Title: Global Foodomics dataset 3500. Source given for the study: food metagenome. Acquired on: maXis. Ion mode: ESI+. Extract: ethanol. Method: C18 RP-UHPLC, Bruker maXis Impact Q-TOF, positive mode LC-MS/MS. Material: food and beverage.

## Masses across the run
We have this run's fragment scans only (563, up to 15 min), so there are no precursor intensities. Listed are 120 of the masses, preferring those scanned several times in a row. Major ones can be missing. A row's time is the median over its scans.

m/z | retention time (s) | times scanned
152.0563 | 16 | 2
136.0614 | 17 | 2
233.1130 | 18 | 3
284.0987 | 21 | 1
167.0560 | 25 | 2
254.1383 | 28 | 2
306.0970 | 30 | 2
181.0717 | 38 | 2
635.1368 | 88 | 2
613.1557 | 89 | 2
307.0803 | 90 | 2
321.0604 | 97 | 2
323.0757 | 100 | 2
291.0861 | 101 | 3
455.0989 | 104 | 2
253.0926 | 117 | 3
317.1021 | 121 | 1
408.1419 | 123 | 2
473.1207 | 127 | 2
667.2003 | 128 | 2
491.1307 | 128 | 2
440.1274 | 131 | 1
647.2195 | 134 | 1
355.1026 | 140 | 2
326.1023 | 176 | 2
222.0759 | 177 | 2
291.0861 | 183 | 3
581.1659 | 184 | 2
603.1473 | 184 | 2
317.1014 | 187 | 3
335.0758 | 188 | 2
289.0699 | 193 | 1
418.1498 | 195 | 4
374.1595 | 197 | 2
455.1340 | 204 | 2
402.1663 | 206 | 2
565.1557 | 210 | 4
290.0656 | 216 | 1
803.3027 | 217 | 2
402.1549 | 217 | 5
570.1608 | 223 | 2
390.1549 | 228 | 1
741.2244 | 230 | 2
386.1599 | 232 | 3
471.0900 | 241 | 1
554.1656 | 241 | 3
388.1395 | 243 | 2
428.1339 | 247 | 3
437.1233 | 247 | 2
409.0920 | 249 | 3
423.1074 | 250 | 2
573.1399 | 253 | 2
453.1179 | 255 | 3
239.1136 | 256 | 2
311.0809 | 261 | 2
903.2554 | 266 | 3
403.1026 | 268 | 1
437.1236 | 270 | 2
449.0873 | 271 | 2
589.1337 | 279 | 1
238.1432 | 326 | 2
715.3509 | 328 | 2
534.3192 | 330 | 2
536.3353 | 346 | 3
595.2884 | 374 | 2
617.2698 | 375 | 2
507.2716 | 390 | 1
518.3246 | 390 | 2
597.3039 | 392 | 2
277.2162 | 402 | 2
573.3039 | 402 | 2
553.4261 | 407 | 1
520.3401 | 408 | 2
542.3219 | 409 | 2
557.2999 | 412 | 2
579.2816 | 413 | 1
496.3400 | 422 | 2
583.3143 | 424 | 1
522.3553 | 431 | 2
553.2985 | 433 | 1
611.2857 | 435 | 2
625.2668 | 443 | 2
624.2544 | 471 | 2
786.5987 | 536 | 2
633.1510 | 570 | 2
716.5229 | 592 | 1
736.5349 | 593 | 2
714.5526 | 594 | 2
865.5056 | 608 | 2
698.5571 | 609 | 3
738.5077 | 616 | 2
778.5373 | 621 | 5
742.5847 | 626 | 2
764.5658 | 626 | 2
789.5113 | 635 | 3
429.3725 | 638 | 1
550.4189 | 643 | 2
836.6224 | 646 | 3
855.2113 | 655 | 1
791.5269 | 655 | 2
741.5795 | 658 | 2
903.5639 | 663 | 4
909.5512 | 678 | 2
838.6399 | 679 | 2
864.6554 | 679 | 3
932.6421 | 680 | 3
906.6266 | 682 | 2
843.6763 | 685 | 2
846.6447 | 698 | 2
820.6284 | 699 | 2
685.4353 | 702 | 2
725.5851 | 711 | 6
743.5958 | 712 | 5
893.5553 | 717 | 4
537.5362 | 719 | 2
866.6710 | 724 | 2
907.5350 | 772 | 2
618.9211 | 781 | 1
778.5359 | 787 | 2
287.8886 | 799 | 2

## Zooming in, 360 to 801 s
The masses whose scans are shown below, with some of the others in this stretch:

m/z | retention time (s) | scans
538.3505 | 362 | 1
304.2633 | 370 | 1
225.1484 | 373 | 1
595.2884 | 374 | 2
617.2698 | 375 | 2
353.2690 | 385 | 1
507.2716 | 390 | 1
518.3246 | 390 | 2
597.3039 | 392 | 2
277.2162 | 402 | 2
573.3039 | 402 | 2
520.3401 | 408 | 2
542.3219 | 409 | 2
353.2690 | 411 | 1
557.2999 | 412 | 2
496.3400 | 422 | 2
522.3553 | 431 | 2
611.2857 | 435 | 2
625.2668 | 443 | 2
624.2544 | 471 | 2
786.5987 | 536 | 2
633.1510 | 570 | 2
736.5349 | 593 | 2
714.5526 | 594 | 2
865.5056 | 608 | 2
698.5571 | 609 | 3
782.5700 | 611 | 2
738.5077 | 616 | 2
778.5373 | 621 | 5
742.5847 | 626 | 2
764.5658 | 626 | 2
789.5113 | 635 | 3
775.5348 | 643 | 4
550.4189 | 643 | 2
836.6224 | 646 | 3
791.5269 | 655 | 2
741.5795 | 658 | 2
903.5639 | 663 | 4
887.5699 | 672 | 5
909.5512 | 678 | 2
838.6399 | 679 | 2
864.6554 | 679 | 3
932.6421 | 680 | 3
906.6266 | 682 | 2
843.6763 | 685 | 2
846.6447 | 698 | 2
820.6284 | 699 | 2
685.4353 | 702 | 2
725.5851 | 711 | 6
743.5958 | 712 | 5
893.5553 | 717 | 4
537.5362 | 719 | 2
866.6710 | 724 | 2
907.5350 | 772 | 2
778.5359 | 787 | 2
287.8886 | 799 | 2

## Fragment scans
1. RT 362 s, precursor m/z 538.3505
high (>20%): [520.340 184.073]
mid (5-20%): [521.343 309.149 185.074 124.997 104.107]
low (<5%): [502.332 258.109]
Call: C26H53NO8P+; most likely C26H52NO8P as [M+H]+. No structure assigned. Likely class: Glycerophospholipids.
Peak assignments: 520.340 C26H51NO7P+ (H2O lost); 258.109 C8H21NO6P+; 184.073 C5H15NO4P+; 104.107 C5H14NO+

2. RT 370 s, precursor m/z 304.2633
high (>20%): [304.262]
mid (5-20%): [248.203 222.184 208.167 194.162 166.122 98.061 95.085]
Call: Composition C20H34NO+; not identified further.
Peak assignments: 304.262 C20H34NO+ precursor; 222.184 C14H24NO+ (C6H10 lost); 166.122 C10H16NO+; 98.061 C5H8NO+; 95.085 C7H11+

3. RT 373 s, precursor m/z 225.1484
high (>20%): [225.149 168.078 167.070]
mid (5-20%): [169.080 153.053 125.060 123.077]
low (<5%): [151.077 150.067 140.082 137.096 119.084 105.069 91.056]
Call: C13H21O3+; most likely C13H20O3 as [M+H]+. No structure assigned.
Peak assignments: 225.149 C13H21O3+ precursor; 168.078 C9H12O3+•; 167.070 C9H11O3+ (C4H10 lost); 137.096 C9H13O+ (C4H8O2 lost); 125.060 C7H9O2+; 119.084 C9H11+; 105.069 C8H9+
Chance of each structure for C13H20O3 [M+H]+: 7% CCCCC(C)c1cc(OC)c(C)c(=O)o1 (in silico); 6% 6-butan-2-yl-4-hydroxy-3-(2-methylpropyl)pyran-2-one, CCC(C)c1cc(O)c(CC(C)C)c(=O)o1; 4% CCCCC(C)c1oc(=O)c(C)c(O)c1C (in silico); 83% none of these

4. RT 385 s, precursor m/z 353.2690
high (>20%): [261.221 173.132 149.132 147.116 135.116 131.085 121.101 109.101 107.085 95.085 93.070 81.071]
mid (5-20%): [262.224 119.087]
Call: Composition C21H37O4+; not identified further. Likely class: Fatty Acyls.
Peak assignments: 261.221 C18H29O+ (C3H8O3 lost); 173.132 C13H17+; 149.132 C11H17+; 147.116 C11H15+; 135.116 C10H15+; 131.085 C10H11+; 121.101 C9H13+; 109.101 C8H13+; 107.085 C8H11+; 95.085 C7H11+; 93.070 C7H9+

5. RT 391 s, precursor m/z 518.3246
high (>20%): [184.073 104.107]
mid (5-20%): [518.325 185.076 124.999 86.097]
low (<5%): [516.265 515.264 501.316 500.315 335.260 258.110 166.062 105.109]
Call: lysophosphatidylcholine; LPC 18:3; C26H48NO7P; [M+H]+. Double-bond position and branching are not determined.
Peak assignments: 518.325 C26H49NO7P+ precursor; 184.073 C5H15NO4P+; 124.999 C2H6O4P+; 104.107 C5H14NO+; 86.097 C5H12N+

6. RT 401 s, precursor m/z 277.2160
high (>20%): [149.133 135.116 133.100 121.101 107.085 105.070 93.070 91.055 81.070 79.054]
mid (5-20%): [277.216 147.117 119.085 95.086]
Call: Composition C18H29O2+; not identified further. May be an in-source fragment.
Peak assignments: 277.216 C18H29O2+ precursor; 149.133 C11H17+; 147.117 C11H15+; 135.116 C10H15+; 133.100 C10H13+; 121.101 C9H13+; 119.085 C9H11+; 107.085 C8H11+; 105.070 C8H9+; 95.086 C7H11+; 93.070 C7H9+; 91.055 C7H7+; 81.070 C6H9+; 79.054 C6H7+

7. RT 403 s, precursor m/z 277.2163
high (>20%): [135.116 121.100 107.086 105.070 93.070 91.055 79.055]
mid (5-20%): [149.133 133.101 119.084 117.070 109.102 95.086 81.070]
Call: Composition C18H29O2+; not identified further. Likely class: Fatty Acyls. May be an in-source fragment.
Peak assignments: 149.133 C11H17+; 135.116 C10H15+; 133.101 C10H13+; 121.100 C9H13+; 119.084 C9H11+; 117.070 C9H9+; 109.102 C8H13+; 107.086 C8H11+; 105.070 C8H9+; 95.086 C7H11+; 93.070 C7H9+; 91.055 C7H7+; 81.070 C6H9+

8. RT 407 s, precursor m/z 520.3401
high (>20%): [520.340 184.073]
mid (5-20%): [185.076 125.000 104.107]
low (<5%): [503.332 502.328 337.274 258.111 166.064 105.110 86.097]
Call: Fragments are those of a lysophosphatidylcholine. Mass fits LPC 18:2, C26H50NO7P, as [M+H]+. Double-bond position and branching are not determined.
Peak assignments: 520.340 C26H51NO7P+ precursor; 502.328 C26H49NO6P+ (H2O lost); 184.073 C5H15NO4P+; 125.000 C2H6O4P+; 104.107 C5H14NO+

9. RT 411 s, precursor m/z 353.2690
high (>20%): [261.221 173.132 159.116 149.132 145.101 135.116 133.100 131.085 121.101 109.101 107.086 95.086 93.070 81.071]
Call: Composition C21H37O4+; not identified further. Likely class: Fatty Acyls.
Peak assignments: 261.221 C18H29O+ (C3H8O3 lost); 173.132 C13H17+; 159.116 C12H15+; 149.132 C11H17+; 145.101 C11H13+; 135.116 C10H15+; 133.100 C10H13+; 131.085 C10H11+; 121.101 C9H13+; 109.101 C8H13+; 107.086 C8H11+; 95.086 C7H11+; 93.070 C7H9+; 81.071 C6H9+

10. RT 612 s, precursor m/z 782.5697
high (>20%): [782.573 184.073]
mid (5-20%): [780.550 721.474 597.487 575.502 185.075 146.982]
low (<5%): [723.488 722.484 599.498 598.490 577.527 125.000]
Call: Ion formula probably C44H81NO8P+. Likely class: Glycerophospholipids.
Peak assignments: 782.573 C44H81NO8P+ precursor; 575.502 C37H67O4+; 184.073 C5H15NO4P+

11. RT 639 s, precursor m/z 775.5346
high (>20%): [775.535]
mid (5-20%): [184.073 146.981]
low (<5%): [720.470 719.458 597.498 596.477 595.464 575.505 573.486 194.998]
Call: Ion formula probably C42H77N2NaO7P+.
Peak assignments: 775.535 C42H77N2NaO7P+ precursor; 146.981 C2H5NaO4P+

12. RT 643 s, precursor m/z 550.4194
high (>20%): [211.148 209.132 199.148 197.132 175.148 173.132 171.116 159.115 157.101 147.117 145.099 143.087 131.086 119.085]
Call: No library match. No formula scored well. Low-mass fragments fit 173.132 C13H17+, 171.116 C13H15+, 157.101 C12H13+, 147.117 C11H15+, 131.086 C10H11+, 119.085 C9H11+.

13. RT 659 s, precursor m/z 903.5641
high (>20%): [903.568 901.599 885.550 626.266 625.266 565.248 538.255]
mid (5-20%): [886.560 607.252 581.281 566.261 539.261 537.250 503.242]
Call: Ion formula probably C55H75N4O7+. This spectrum alone may not be enough to confirm it.
Peak assignments: 903.568 C55H75N4O7+ precursor; 886.560 C55H74N4O6+•; 885.550 C55H73N4O6+ (H2O lost); 625.266 C35H37N4O7+; 607.252 C35H35N4O6+; 566.261 C34H36N3O5+; 565.248 C35H35NO6+•; 537.250 C32H33N4O4+
Chance of each structure for C55H74N4O7 [M+H]+: 10% C=Cc1c(C)c2cc3nc(c4c5nc(cc6[nH]c(cc1[nH]2)c(C)c6CC)C(C)=C5C(=O)OC4(O)C(=O)OC)C(CCC(=O)OCC=C(C)CCCC(C)CCCC(C)CCCC(C)C)C3C; 90% none of these

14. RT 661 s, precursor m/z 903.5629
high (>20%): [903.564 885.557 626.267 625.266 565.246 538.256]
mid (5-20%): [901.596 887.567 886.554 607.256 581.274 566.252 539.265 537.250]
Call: Ion formula probably C55H75N4O7+. This spectrum alone may not be enough to confirm it.
Peak assignments: 903.564 C55H75N4O7+ precursor; 886.554 C55H74N4O6+•; 625.266 C35H37N4O7+; 607.256 C35H35N4O6+; 581.274 C34H37N4O5+; 565.246 C33H33N4O5+; 539.265 C32H35N4O4+; 537.250 C32H33N4O4+
Chance of each structure for C55H74N4O7 [M+H]+: 11% C=Cc1c(C)c2cc3nc(c4c5nc(cc6[nH]c(cc1[nH]2)c(C)c6CC)C(C)=C5C(=O)OC4(O)C(=O)OC)C(CCC(=O)OCC=C(C)CCCC(C)CCCC(C)CCCC(C)C)C3C; 89% none of these

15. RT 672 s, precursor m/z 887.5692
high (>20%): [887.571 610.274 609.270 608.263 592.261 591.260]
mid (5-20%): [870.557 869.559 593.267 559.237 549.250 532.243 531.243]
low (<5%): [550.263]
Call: Ion formula probably C55H75N4O6+. This spectrum alone may not be enough to confirm it.
Peak assignments: 887.571 C55H75N4O6+ precursor; 869.559 C55H73N4O5+ (H2O lost); 609.270 C35H37N4O6+; 608.263 C35H36N4O6+•; 591.260 C35H35N4O5+; 559.237 C36H33NO5+•; 549.250 C33H33N4O4+; 531.243 C35H33NO4+•
Chance of each structure for C55H74N4O6 [M+H]+: 10% Bacteriochlorophyll B, CC=C1c2cc3[nH]c4c(c3C)C(=O)C(C(=O)OC)c4c3nc(cc4[nH]c(cc(n2)C1C)c(C(C)=O)c4C)C(C)C3CCC(=O)OCC=C(C)CCCC(C)CCCC(C)CCCC(C)C; 3% C=Cc1c2[nH]c(c1C)C=C1NC(=C3c4[nH]c(c(C)c4C(=O)C3C(=O)OC)C=c3[nH]c(c(C=O)c3CC)=C2)C(CCC(=O)OCC=C(C)CCCC(C)CCCC(C)CCCC(C)C)C1C; 87% none of these

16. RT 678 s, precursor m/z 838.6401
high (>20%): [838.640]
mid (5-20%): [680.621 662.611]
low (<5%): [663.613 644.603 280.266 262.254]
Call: Probably HexCer 40:1;O4, C46H89NO10, as [M+Na]+. This ion alone may not settle the call.
Peak assignments: 838.640 C46H89NNaO10+ precursor; 680.621 C42H82NO5+; 662.611 C42H80NO4+

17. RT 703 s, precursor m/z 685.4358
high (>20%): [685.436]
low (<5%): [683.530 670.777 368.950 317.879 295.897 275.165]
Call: Composition C42H63NaO4P+; not identified further. This ion alone may not settle the call.

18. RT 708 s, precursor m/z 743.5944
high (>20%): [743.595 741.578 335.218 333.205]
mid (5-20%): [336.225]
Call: Ion formula probably C48H80NaO4+.
Peak assignments: 743.595 C48H80NaO4+ precursor; 335.218 C18H32NaO4+

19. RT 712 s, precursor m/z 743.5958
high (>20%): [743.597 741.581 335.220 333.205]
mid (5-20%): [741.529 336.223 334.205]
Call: Ion formula probably C48H80NaO4+.

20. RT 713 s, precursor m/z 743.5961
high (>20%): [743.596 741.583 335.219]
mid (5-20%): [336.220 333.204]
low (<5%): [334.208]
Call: Ion formula probably C48H80NaO4+.

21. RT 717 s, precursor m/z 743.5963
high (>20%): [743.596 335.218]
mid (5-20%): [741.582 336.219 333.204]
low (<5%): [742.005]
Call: Ion formula probably C48H80NaO4+.
Peak assignments: 743.596 C48H80NaO4+ precursor; 335.218 C18H32NaO4+

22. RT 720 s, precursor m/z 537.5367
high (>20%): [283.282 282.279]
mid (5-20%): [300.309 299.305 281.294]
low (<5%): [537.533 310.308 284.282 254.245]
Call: [M+H]+ of C34H68N2O2; a weak lead is N-[2-(hexadecanoylamino)ethyl]hexadecanamide, CCCCCCCCCCCCCCCC(=O)NCCNC(=O)CCCCCCCCCCCCCCC or something close to it. Likely class: Fatty Acyls.
Peak assignments: 537.533 C34H69N2O2+ precursor; 299.305 C18H39N2O+; 282.279 C18H36NO+; 281.294 C18H37N2+

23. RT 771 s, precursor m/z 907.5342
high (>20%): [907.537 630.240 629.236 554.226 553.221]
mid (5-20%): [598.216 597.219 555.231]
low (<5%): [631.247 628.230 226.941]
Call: Ion formula probably C55H72N4NaO6+.
Peak assignments: 907.537 C55H72N4NaO6+ precursor; 598.216 C36H33NNaO6+
Chance of each structure for C55H72N4O6 [M+Na]+: 12% Pheophytin-b, C=Cc1c(C)c2cc3nc(c4c5[nH]c(cc6nc(cc1[nH]2)C(C=O)=C6CC)c(C)c5C(=O)C4C(=O)OC)C(CCC(=O)OCC=C(C)CCCC(C)CCCC(C)CCCC(C)C)C3C; 88% none of these

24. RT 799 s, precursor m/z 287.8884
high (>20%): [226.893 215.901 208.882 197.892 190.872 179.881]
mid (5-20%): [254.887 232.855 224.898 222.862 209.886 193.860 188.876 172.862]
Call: Likely inorganic or metal-containing ion.

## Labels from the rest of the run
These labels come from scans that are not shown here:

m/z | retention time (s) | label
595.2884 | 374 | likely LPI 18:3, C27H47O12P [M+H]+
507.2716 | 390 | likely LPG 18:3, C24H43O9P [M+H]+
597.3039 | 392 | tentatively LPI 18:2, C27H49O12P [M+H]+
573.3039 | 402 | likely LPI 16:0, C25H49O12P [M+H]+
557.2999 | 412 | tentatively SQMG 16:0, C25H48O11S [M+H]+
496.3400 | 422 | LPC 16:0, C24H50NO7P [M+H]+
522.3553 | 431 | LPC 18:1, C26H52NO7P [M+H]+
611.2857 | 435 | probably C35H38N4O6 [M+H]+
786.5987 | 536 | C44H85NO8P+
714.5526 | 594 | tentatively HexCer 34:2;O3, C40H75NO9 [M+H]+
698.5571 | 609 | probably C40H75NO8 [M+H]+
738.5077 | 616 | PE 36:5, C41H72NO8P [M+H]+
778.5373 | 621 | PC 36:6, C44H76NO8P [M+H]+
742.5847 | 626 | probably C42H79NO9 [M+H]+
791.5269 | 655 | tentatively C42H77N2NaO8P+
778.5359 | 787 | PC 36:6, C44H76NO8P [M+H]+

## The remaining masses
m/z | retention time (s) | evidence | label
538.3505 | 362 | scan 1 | probably C26H52NO8P [M+H]+
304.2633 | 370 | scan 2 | C20H34NO+
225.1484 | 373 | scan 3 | probably C13H20O3 [M+H]+
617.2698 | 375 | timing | probably [M+Na]+ of the molecule that gives 595.2884 (likely LPI 18:3)
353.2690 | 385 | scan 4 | C21H37O4+
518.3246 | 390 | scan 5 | LPC 18:3, C26H48NO7P [M+H]+
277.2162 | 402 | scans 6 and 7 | C18H29O2+
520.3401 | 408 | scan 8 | LPC 18:2, C26H50NO7P [M+H]+
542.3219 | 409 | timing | probably [M+Na]+ of the molecule that gives 520.3401 (LPC 18:2)
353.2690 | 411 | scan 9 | C21H37O4+
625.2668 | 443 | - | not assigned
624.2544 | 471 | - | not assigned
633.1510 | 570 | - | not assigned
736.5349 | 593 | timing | probably [M+Na]+ of the molecule that gives 714.5526 (tentatively HexCer 34:2;O3)
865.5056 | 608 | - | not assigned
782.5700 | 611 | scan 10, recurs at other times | tentatively C44H81NO8P+ (perhaps background, or a peak's tail)
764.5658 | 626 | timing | probably [M+Na]+ of the molecule that gives 742.5847 (C42H79NO9)
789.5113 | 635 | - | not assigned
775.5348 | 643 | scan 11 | tentatively C42H77N2NaO7P+
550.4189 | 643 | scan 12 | not assigned
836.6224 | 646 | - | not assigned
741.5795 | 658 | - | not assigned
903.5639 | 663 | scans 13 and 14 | tentatively C55H75N4O7+
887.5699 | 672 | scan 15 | tentatively C55H75N4O6+
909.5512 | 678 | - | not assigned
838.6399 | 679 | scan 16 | likely HexCer 40:1;O4, C46H89NO10 [M+Na]+
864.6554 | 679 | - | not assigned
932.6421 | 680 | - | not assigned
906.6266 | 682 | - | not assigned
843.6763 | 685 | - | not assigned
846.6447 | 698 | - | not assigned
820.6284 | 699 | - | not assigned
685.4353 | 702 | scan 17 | probably C42H63NaO4P+
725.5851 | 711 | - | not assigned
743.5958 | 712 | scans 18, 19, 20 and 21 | tentatively C48H80NaO4+
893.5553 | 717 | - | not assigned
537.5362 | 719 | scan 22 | tentatively N-[2-(hexadecanoylamino)ethyl]hexadecanamide or an isomer, C34H68N2O2 [M+H]+, usually a lab contaminant
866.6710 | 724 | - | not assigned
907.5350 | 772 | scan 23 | tentatively C55H72N4NaO6+
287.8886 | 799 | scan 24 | probably an inorganic or metal-containing ion

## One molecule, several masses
- At 374 s, 2 masses probably come from one molecule, likely LPI 18:3 (C27H47O12P): 595.2884 [M+H]+ and 617.2698 [M+Na]+.
- At 408 s, 2 masses probably come from one molecule, LPC 18:2 (C26H50NO7P): 520.3401 [M+H]+ and 542.3219 [M+Na]+.
- At 594 s, 2 masses probably come from one molecule, tentatively HexCer 34:2;O3 (C40H75NO9): 714.5526 [M+H]+ and 736.5349 [M+Na]+.
- At 626 s, 2 masses probably come from one molecule, C42H79NO9: 742.5847 [M+H]+ and 764.5658 [M+Na]+.